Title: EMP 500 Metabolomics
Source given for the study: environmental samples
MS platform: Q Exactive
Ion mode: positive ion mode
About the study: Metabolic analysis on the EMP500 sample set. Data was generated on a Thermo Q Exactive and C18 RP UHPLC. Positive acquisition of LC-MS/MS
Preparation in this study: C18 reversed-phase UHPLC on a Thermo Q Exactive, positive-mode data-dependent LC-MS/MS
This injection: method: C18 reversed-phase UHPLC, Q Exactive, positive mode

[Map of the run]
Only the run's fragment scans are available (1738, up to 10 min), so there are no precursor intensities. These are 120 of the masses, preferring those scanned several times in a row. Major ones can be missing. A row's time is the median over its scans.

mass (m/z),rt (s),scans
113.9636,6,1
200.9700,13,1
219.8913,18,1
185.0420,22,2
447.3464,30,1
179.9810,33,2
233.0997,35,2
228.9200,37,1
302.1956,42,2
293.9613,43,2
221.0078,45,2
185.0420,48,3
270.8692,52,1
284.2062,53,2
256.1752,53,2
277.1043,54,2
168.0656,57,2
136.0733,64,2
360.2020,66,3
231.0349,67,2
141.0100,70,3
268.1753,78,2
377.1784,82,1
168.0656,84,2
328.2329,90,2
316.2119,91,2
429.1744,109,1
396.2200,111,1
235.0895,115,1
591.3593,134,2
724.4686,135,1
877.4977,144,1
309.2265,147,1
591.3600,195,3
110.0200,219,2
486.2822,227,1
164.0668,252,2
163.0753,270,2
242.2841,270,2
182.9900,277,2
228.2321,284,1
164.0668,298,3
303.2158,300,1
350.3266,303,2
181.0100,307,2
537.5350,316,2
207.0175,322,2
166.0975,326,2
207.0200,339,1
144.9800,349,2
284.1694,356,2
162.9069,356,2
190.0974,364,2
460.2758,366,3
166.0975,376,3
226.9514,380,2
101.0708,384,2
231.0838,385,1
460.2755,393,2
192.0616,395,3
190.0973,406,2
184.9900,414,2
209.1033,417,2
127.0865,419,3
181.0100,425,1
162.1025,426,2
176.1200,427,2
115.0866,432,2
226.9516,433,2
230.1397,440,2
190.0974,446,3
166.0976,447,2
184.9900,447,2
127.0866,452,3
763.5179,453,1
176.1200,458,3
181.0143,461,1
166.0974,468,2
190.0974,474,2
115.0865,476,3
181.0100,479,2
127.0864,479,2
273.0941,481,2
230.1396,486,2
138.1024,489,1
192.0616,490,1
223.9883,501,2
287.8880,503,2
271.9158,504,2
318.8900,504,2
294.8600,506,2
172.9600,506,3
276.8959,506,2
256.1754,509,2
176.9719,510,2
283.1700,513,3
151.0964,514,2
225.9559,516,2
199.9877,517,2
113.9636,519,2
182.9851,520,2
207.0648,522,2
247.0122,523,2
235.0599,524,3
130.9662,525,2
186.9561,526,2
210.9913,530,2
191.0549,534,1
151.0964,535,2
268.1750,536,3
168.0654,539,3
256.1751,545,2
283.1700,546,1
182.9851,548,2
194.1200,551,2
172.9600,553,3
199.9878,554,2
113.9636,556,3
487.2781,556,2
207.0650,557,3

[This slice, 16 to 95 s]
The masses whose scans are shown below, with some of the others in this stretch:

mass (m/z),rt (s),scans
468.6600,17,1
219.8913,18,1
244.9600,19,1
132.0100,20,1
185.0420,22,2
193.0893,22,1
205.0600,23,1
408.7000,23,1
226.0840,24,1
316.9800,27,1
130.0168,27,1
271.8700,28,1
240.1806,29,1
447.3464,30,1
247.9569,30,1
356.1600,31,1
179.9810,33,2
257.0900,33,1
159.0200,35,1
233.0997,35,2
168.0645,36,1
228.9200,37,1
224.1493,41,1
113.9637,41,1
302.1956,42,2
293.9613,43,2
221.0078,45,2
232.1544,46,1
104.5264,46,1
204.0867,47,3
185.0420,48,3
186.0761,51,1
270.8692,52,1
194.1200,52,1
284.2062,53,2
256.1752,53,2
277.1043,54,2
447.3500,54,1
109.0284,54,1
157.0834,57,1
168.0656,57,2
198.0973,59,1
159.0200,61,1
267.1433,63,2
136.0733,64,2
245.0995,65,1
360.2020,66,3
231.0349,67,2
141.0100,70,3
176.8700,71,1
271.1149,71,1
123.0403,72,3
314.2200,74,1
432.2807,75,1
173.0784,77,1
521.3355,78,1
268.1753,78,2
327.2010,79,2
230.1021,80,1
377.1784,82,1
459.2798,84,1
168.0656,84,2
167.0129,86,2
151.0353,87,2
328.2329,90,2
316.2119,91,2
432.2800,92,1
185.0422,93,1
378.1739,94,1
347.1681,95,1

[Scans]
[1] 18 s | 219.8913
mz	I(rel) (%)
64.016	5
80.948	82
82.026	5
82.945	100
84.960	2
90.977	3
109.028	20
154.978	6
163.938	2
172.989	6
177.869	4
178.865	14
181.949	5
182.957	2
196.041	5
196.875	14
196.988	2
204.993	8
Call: Reads as inorganic or metal-containing ion. (p = 0.65)

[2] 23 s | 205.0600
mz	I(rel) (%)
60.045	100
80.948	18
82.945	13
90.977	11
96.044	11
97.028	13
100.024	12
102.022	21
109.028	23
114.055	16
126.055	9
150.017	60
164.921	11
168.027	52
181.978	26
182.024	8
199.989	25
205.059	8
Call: By mass alone: 126.055 C6H8NO2+, 114.055 C5H8NO2+, 109.028 C6H5O2+, 97.028 C5H5O2+, 96.044 C5H6NO+, 60.045 C2H6NO+. Formula: undetermined. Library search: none.

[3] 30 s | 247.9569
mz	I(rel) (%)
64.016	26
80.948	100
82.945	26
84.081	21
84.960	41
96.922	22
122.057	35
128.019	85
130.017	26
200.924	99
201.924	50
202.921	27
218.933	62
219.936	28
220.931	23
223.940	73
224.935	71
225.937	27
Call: Reads as inorganic or metal-containing ion. (p = 0.80)

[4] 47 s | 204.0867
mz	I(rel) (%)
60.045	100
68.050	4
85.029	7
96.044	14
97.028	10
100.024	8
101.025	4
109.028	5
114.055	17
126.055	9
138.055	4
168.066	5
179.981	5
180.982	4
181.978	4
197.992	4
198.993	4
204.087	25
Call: Composition C8H14NO5+; not identified further. (p = 1.00).
Fragment ions:
- m/z 204.087 precursor
- m/z 168.066 C8H10NO3+
- m/z 126.055 C6H8NO2+
- m/z 114.055 C5H8NO2+
- m/z 109.028 C6H5O2+
- m/z 97.028 C5H5O2+
- m/z 96.044 C5H6NO+
- m/z 85.029 C4H5O2+
- m/z 60.045 C2H6NO+

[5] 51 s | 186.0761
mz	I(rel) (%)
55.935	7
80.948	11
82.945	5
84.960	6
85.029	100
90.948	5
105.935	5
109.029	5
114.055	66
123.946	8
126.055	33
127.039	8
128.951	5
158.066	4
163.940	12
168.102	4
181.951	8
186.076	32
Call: Composition C8H12NO4+; not identified further. (p = 0.99).
Fragment ions:
- m/z 186.076 precursor
- m/z 127.039 C6H7O3+
- m/z 126.055 C6H8NO2+
- m/z 114.055 C5H8NO2+
- m/z 109.029 C6H5O2+
- m/z 85.029 C4H5O2+

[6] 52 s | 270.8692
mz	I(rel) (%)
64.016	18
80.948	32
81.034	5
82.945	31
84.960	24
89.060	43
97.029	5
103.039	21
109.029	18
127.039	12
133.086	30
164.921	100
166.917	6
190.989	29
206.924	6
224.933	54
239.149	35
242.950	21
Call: Reads as inorganic or metal-containing ion. (p = 0.80)

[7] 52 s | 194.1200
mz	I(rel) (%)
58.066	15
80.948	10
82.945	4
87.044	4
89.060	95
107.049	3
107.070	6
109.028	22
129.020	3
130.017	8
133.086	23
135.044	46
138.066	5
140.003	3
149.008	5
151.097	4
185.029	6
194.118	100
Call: C11H16NO2+; most likely C11H15NO2 as [M+H]+. No structure assigned. (p = 0.91).
Fragment ions:
- m/z 194.118 precursor
- m/z 135.044 C8H7O2+
- m/z 109.028 C6H5O2+
- m/z 87.044 C4H7O2+
- m/z 58.066 C3H8N+

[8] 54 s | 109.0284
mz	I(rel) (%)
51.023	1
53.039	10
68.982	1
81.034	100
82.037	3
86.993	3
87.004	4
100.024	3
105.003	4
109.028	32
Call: Composition C6H5O2+; not identified further. (p = 1.00).
Fragment ions:
- m/z 109.028 precursor
- m/z 81.034 C5H5O+
- m/z 53.039 C4H5+
Ranked candidates:
- 1,4-benzoquinone, O=C1C=CC(=O)C=C1 as [M+H]+, p=0.27
- 5-Hydroxymethyl-2-furancarboxaldehyde, O=Cc1ccc(CO)o1 as [M+H-H2O]+, p=0.10
- 1,2-Benzoquinone, O=C1C=CC=CC1=O as [M+H]+, p=0.06
- not listed, p=0.57

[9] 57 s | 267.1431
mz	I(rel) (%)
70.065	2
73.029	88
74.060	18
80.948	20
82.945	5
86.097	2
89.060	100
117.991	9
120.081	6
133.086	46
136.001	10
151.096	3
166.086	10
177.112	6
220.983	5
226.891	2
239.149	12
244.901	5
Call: C11H23O7+; most likely C11H22O7 as [M+H]+. No structure assigned. (p = 0.95).
Fragment ions:
- m/z 239.149 C10H23O6+
- m/z 177.112 C8H17O4+
- m/z 89.060 C4H9O2+
- m/z 73.029 C3H5O2+
Ranked candidates for C11H22O7 [M+H]+:
- O=COCCOCCOCCOCCOCCO (in silico), p=0.21
- not listed, p=0.79

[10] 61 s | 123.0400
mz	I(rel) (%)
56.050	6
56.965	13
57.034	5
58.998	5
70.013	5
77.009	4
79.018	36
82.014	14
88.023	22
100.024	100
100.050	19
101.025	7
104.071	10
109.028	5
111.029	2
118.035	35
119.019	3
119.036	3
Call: By mass alone: 100.050 C3H6N3O+, 56.050 C3H6N+. Formula: undetermined. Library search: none.

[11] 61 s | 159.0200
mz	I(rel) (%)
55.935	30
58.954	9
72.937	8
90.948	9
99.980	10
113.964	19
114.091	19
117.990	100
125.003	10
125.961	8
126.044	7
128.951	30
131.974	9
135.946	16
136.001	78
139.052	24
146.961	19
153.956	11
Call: Reads as inorganic or metal-containing ion. (p = 0.80)

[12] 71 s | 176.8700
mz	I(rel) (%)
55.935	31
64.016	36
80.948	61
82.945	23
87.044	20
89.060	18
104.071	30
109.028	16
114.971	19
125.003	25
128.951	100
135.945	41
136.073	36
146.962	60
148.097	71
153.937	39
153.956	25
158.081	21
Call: Reads as inorganic or metal-containing ion. A better scan would help confirm this. (p = 0.78)

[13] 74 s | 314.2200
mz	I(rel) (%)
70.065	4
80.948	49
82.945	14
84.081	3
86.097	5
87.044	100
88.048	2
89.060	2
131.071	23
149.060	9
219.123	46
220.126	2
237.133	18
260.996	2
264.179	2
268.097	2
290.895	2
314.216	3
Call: By mass alone: 87.044 C4H7O2+. Formula: undetermined. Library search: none.

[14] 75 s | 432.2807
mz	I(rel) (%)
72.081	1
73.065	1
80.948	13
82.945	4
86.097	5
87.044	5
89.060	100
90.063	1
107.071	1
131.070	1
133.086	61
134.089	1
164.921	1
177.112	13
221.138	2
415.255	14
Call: Likely Nonaethylene glycol, OCCOCCOCCOCCOCCOCCOCCOCCOCCO (C18H38O10, [M+NH4]+). (p = 0.87). Class: Organooxygen compounds.
Fragment ions:
- m/z 415.255 C18H39O10+
- m/z 177.112 C8H17O4+ from *CCOCCOCCOCCO
- m/z 89.060 C4H9O2+ from *CCOCCO
- m/z 87.044 C4H7O2+
Ranked candidates for C18H38O10 [M+NH4]+:
- Nonaethylene glycol, OCCOCCOCCOCCOCCOCCOCCOCCOCCO, p=0.87
- not listed, p=0.13

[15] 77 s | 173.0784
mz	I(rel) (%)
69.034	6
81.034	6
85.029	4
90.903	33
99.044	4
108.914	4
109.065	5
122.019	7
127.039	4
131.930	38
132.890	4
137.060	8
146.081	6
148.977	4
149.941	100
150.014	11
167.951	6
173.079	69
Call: Tentative composition C6H14NaO4+. Much of the strong signal is not assigned to this ion.

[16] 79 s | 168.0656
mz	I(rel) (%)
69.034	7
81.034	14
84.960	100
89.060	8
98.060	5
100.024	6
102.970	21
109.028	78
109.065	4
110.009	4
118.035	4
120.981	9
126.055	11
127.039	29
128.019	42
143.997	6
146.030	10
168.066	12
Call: Composition C8H10NO3+; not identified further. Much of the strong signal is not assigned to this ion.

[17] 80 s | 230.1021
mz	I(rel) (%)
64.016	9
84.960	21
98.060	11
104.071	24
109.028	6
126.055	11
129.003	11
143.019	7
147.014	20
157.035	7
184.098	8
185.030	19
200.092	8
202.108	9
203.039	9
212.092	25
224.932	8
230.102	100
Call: Composition C10H16NO5+; not identified further. A better scan would help confirm this.

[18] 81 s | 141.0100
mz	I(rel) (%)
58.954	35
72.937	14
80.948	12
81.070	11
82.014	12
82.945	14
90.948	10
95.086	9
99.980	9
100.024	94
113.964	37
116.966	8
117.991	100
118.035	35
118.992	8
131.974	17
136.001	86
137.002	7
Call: Formula: undetermined. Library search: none.

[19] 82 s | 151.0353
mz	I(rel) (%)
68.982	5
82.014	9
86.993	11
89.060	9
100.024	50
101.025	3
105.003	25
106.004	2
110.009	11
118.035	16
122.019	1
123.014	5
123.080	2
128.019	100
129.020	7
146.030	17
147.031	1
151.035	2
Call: Likely magnesium adduct ion: MgC5H7N2O2+. (p = 0.79)

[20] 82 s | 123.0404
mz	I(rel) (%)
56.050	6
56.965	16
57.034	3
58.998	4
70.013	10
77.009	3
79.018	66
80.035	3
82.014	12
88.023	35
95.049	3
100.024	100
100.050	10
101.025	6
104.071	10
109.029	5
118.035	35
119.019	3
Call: By mass alone: 100.050 C3H6N3O+, 56.050 C3H6N+. Formula: undetermined. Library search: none.

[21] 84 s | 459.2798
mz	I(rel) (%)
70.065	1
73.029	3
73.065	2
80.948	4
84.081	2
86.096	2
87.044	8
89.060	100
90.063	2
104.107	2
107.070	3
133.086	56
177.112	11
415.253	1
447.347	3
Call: Tentatively decaethylene glycol, OCCOCCOCCOCCOCCOCCOCCOCCOCCOCCO (C20H42O11, [M+H]+). (p = 0.67). Class: Organooxygen compounds.
Fragment ions:
- m/z 177.112 C8H17O4+
- m/z 89.060 C4H9O2+
- m/z 87.044 C4H7O2+
Ranked candidates for C20H42O11 [M+H]+:
- decaethylene glycol, OCCOCCOCCOCCOCCOCCOCCOCCOCCOCCO, p=0.67
- not listed, p=0.33

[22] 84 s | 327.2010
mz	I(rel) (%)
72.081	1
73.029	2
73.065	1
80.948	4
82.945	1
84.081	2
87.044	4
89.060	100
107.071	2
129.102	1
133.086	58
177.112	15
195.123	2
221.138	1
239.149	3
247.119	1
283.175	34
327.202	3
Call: Likely heptaethylene glycol, OCCOCCOCCOCCOCCOCCOCCO (C14H30O8, [M+H]+). (p = 0.73). Class: Organooxygen compounds.
Fragment ions:
- m/z 327.202 precursor
- m/z 283.175 C12H27O7+
- m/z 177.112 C8H17O4+ from *CCOCCOCCOCCO
- m/z 89.060 C4H9O2+ from *CCOCCO
Ranked candidates for C14H30O8 [M+H]+:
- heptaethylene glycol, OCCOCCOCCOCCOCCOCCOCCO, p=0.73
- not listed, p=0.27

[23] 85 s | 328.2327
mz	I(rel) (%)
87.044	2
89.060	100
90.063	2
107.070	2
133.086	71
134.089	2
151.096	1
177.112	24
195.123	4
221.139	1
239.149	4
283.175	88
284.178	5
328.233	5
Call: Tentatively CCOCCOCCOCCOCCOCCOCCO (C14H30O7, [M+NH4]+). (p = 0.63). Class: Organooxygen compounds.
Fragment ions:
- m/z 328.233 precursor
- m/z 283.175 C12H27O7+
- m/z 239.149 C10H23O6+
- m/z 177.112 C8H17O4+
- m/z 89.060 C4H9O2+
Ranked candidates for C14H30O7 [M+NH4]+:
- CCOCCOCCOCCOCCOCCOCCO, p=0.63
- not listed, p=0.37

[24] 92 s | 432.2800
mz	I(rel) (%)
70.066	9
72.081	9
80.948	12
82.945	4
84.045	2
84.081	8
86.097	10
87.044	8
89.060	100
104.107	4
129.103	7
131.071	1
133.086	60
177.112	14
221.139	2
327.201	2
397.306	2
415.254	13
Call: Likely Nonaethylene glycol, OCCOCCOCCOCCOCCOCCOCCOCCOCCO (C18H38O10, [M+NH4]+). (p = 0.85). Class: Organooxygen compounds.
Fragment ions:
- m/z 415.254 C18H39O10+
- m/z 177.112 C8H17O4+ from *CCOCCOCCOCCO
- m/z 89.060 C4H9O2+ from *CCOCCO
- m/z 87.044 C4H7O2+
Ranked candidates for C18H38O10 [M+NH4]+:
- Nonaethylene glycol, OCCOCCOCCOCCOCCOCCOCCOCCOCCO, p=0.85
- not listed, p=0.15

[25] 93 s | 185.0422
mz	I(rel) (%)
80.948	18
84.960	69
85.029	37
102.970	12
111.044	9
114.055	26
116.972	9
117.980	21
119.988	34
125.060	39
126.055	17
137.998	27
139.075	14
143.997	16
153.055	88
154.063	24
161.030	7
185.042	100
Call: Tentative composition C6H10NaO5+. A better scan would help confirm this. Much of the strong signal is not assigned to this ion.

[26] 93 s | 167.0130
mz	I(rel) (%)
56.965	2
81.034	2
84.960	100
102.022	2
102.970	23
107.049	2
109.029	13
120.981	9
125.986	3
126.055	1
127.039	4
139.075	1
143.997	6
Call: Likely calcium adduct ion: CaC5H7N2O2+. (p = 0.61)

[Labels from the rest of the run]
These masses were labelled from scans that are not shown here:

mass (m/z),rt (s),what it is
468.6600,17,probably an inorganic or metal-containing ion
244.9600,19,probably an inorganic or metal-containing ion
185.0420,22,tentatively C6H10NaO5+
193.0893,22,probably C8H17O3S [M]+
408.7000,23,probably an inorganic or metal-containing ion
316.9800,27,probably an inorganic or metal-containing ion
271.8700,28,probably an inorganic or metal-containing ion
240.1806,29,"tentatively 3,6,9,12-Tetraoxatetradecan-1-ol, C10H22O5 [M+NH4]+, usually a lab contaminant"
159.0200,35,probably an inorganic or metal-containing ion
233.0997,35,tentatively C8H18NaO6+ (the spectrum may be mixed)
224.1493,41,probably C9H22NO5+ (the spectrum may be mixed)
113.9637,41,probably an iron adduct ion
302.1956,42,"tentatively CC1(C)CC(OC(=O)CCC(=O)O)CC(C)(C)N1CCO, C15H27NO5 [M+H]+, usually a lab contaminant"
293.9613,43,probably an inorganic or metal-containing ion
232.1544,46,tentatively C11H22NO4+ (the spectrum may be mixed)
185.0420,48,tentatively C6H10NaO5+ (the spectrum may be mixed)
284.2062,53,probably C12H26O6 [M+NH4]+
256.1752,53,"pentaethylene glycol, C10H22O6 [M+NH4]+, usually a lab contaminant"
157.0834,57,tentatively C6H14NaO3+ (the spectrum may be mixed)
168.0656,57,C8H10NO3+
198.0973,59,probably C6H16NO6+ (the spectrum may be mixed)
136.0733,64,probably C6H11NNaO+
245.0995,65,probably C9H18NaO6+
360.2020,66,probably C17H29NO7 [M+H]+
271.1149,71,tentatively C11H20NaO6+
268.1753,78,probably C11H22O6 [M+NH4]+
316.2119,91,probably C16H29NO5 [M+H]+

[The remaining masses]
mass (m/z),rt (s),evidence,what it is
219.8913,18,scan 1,probably an inorganic or metal-containing ion
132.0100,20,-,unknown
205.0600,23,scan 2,unknown
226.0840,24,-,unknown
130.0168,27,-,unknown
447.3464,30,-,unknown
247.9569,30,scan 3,probably an inorganic or metal-containing ion
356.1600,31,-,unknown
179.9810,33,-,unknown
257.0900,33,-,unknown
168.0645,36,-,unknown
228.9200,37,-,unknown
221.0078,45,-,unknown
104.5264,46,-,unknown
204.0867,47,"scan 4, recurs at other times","C8H14NO5+ (perhaps background, or a peak's tail)"
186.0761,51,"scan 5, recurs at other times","C8H12NO4+ (perhaps background, or a peak's tail)"
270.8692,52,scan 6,probably an inorganic or metal-containing ion
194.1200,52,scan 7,probably C11H15NO2 [M+H]+
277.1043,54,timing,"probably [M+K]+ of the molecule that gives 256.1752 (pentaethylene glycol), usually a lab contaminant"
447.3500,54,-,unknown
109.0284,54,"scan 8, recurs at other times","C6H5O2+ (perhaps background, or a peak's tail)"
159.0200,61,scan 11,probably an inorganic or metal-containing ion
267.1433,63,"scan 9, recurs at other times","probably C11H22O7 [M+H]+ (perhaps background, or a peak's tail)"
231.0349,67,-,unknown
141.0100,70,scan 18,unknown
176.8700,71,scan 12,probably an inorganic or metal-containing ion
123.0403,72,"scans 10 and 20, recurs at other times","unknown (perhaps background, or a peak's tail)"
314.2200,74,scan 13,unknown
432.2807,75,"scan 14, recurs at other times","likely Nonaethylene glycol, C18H38O10 [M+NH4]+, usually a lab contaminant (perhaps background, or a peak's tail)"
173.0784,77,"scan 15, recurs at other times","tentatively C6H14NaO4+ (the spectrum may be mixed) (perhaps background, or a peak's tail)"
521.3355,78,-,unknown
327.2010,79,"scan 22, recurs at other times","likely heptaethylene glycol, C14H30O8 [M+H]+, usually a lab contaminant (perhaps background, or a peak's tail)"
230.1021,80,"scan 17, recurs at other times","probably C10H16NO5+ (perhaps background, or a peak's tail)"
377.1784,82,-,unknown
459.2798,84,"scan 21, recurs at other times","tentatively decaethylene glycol, C20H42O11 [M+H]+, usually a lab contaminant (perhaps background, or a peak's tail)"
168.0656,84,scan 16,probably C8H10NO3+ (the spectrum may be mixed)
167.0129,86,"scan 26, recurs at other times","probably a calcium adduct ion (perhaps background, or a peak's tail)"
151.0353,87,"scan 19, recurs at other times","probably a magnesium adduct ion (perhaps background, or a peak's tail)"
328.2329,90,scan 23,"tentatively CCOCCOCCOCCOCCOCCOCCO, C14H30O7 [M+NH4]+, usually a lab contaminant"
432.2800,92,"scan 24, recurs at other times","likely Nonaethylene glycol, C18H38O10 [M+NH4]+, usually a lab contaminant (perhaps background, or a peak's tail)"
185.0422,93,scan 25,tentatively C6H10NaO5+ (the spectrum may be mixed)
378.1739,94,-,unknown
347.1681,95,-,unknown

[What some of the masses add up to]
- At 53 s, 2 masses probably come from one molecule, pentaethylene glycol (C10H22O6), usually a lab contaminant: 256.1752 [M+NH4]+ and 277.1043 [M+K]+.